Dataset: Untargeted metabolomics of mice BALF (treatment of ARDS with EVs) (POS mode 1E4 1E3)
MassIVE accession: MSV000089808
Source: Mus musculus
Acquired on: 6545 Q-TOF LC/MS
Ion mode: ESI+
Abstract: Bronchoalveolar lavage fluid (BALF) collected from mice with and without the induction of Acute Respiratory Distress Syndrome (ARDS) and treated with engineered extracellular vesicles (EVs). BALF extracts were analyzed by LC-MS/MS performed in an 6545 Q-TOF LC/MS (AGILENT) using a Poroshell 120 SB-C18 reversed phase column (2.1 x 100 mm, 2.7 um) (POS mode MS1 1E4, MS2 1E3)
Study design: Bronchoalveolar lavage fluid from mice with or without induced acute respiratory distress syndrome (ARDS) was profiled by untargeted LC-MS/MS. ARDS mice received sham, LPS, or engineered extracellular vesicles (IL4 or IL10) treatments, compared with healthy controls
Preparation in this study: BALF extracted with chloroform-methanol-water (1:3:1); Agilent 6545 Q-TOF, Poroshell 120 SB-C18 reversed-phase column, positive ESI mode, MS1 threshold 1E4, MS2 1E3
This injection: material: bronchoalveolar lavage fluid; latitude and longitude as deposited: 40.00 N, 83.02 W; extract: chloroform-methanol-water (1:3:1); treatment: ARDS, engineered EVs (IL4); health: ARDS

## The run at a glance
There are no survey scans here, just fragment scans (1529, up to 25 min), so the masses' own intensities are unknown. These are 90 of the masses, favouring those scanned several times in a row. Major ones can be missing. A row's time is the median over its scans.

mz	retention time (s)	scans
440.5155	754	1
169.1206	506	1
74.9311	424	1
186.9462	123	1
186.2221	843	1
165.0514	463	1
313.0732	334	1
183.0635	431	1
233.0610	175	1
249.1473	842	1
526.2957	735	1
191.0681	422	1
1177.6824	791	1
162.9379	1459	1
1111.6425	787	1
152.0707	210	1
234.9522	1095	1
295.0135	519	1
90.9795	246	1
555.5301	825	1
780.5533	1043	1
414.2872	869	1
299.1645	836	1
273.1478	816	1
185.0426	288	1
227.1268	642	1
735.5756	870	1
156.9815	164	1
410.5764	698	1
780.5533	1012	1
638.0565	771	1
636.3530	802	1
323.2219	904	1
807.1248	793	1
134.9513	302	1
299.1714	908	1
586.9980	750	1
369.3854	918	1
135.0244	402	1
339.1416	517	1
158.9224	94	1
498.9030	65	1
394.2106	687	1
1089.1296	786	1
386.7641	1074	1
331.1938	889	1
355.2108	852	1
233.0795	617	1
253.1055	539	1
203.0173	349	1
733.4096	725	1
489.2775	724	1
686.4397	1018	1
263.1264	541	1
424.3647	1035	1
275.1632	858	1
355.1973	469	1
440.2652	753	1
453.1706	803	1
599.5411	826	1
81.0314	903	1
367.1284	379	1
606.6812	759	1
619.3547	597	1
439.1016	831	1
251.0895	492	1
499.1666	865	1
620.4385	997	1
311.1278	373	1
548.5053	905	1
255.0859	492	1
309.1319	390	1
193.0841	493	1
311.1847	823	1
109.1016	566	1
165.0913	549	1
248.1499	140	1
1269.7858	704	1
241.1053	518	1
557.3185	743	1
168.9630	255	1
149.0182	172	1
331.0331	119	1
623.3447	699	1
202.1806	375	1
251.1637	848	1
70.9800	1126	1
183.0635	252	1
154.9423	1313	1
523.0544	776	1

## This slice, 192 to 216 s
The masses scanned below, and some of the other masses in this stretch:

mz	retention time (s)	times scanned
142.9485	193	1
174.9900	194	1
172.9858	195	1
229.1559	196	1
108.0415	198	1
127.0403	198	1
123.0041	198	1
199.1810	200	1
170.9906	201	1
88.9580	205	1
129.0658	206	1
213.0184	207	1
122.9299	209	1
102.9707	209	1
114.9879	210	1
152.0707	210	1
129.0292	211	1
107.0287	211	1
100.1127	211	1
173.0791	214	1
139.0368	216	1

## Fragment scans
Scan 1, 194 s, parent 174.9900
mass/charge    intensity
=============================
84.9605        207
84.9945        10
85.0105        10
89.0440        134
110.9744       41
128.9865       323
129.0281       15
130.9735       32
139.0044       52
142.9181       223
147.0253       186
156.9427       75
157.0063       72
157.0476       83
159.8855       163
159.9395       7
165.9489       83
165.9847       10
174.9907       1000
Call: Reads as inorganic or metal-containing ion. (p = 0.65)

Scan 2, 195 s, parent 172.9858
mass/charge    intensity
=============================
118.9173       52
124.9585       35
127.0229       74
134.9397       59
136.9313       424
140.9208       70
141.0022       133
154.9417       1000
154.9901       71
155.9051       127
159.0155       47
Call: Reads as inorganic or metal-containing ion. (p = 0.80)

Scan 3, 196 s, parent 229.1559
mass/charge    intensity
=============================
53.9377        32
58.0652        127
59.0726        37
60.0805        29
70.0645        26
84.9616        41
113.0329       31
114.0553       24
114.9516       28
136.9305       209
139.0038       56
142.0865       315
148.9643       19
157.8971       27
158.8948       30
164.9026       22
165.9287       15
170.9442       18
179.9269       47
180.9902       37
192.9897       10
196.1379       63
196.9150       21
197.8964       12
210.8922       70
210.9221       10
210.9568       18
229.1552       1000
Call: Best ion formula, uncertain: C11H21N2O3+. The call may need more than this one scan.

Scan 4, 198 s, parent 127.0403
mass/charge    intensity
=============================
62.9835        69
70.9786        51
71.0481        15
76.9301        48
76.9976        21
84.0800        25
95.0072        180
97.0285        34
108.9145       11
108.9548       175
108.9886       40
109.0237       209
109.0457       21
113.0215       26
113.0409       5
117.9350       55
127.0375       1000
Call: Precursor loses CH2O to 97.0285.

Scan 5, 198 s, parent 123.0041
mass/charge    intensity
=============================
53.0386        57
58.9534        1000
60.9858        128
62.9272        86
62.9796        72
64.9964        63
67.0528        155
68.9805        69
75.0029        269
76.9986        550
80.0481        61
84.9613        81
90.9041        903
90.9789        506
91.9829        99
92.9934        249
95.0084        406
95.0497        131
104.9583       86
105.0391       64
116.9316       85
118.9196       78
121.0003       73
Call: Precursor loses CO to 95.0084, CH2O to 92.9934, CH2O2 to 76.9986.

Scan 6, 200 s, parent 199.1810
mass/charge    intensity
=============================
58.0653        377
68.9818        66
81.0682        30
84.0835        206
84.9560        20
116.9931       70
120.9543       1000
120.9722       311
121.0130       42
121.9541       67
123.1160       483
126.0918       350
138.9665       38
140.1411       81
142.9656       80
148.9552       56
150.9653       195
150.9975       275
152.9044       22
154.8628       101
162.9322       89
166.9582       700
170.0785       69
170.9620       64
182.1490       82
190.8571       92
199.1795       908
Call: Best ion formula, uncertain: C11H23N2O+. The call may need more than this one scan. Much of the strong signal is not assigned to this ion.

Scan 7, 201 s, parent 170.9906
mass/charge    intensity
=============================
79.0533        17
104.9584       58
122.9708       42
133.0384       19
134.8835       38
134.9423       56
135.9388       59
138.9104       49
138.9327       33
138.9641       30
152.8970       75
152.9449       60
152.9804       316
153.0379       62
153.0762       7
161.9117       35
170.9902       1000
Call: Reads as inorganic or metal-containing ion. (p = 0.65)

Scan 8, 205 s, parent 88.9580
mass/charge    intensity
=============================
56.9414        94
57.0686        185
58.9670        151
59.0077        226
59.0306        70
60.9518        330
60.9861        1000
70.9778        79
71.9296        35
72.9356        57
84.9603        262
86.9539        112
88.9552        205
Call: Reads as inorganic or metal-containing ion. (p = 0.80)

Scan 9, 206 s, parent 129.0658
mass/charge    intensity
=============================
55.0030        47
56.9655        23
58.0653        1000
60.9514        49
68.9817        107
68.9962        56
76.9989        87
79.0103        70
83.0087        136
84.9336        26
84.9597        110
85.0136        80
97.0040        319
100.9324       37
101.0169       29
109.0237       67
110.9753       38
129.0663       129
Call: Ion C5H9N2O2+, likely [M+H]+ of C5H8N2O2; structure open. (p = 0.77).
Possible structures for C5H8N2O2 [M+H]+ (probability):
5,5-Dimethylhydantoin, CC1(C)NC(=O)NC1=O, p=23%
4-ethyl-5-hydroxy-1,3-dihydroimidazol-2-one, CCc1[nH]c(=O)[nH]c1O, p=7%
none of these, p=70%
Peak assignments:
129.0663 = C5H9N2O2+ (precursor)
68.9962 = C3HO2+ (C2H8N2 lost)
58.0653 = C3H8N+ (C2HNO2 lost)

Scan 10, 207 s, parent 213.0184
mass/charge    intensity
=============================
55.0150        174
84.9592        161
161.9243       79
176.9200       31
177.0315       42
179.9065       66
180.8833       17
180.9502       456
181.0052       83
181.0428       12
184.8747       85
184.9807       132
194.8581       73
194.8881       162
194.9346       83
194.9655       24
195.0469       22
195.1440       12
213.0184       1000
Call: Reads as inorganic or metal-containing ion. (p = 0.65)

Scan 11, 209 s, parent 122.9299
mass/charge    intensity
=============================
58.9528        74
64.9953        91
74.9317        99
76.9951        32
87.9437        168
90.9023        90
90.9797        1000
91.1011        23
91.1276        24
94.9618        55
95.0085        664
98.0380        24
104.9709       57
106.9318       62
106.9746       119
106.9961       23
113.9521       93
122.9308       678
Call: Reads as inorganic or metal-containing ion. (p = 0.80)

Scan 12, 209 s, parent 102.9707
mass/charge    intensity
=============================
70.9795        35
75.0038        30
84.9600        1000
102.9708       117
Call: Reads as inorganic or metal-containing ion. (p = 0.80)

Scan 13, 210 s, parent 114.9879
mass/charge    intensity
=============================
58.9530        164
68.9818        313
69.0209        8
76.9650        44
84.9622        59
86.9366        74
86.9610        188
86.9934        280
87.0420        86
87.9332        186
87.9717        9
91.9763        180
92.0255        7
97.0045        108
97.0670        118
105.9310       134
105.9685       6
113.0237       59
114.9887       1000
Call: Reads as inorganic or metal-containing ion. (p = 0.65)

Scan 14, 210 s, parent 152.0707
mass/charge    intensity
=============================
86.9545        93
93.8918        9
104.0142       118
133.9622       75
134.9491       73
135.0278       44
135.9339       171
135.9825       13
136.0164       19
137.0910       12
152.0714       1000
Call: Best ion formula, uncertain: C8H10NO2+. A better scan would help confirm this.

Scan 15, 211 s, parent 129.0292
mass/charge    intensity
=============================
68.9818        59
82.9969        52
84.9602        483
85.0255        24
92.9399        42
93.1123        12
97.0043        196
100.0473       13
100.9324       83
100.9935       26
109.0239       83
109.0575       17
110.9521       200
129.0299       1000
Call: Reads as inorganic or metal-containing ion. A better scan would help confirm this. (p = 0.77)

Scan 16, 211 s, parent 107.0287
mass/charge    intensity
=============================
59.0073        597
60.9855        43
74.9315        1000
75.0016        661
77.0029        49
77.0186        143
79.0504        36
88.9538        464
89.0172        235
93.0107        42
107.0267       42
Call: Precursor loses H2O to 89.0172, CH2O to 77.0186, CH4O to 75.0016.

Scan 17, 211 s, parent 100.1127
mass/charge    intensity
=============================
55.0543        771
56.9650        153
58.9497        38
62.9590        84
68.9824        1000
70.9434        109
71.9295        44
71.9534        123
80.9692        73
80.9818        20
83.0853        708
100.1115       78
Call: The ion is C6H14N+. (p = 1.00). Class: Organonitrogen compounds.
Peak assignments:
100.1115 = C6H14N+ (precursor)
83.0853 = C6H11+ (NH3 lost)
55.0543 = C4H7+ (C2H7N lost)

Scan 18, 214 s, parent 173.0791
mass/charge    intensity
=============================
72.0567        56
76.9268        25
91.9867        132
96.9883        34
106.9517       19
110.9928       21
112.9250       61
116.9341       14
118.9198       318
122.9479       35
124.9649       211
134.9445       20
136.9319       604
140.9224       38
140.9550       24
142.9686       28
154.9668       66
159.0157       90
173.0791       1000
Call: Reads as inorganic or metal-containing ion. (p = 0.80)

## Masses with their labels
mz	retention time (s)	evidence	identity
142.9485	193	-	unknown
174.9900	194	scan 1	probably an inorganic or metal-containing ion
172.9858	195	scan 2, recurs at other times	probably an inorganic or metal-containing ion (perhaps background, or a peak's tail)
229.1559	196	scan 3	tentatively C11H21N2O3+
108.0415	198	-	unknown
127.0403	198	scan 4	unknown
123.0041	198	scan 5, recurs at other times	unknown (perhaps background, or a peak's tail)
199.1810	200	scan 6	tentatively C11H23N2O+ (the spectrum may be mixed)
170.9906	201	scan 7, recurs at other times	probably an inorganic or metal-containing ion (perhaps background, or a peak's tail)
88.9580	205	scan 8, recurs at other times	probably an inorganic or metal-containing ion (perhaps background, or a peak's tail)
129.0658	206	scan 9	probably C5H8N2O2 [M+H]+
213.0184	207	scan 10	probably an inorganic or metal-containing ion
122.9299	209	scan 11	probably an inorganic or metal-containing ion
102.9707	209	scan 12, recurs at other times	probably an inorganic or metal-containing ion (perhaps background, or a peak's tail)
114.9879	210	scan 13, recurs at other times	probably an inorganic or metal-containing ion (perhaps background, or a peak's tail)
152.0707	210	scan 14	tentatively C8H10NO2+
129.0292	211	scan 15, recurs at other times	probably an inorganic or metal-containing ion (perhaps background, or a peak's tail)
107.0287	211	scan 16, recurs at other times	unknown (perhaps background, or a peak's tail)
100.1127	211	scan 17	C6H14N+
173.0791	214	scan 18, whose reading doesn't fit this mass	unknown
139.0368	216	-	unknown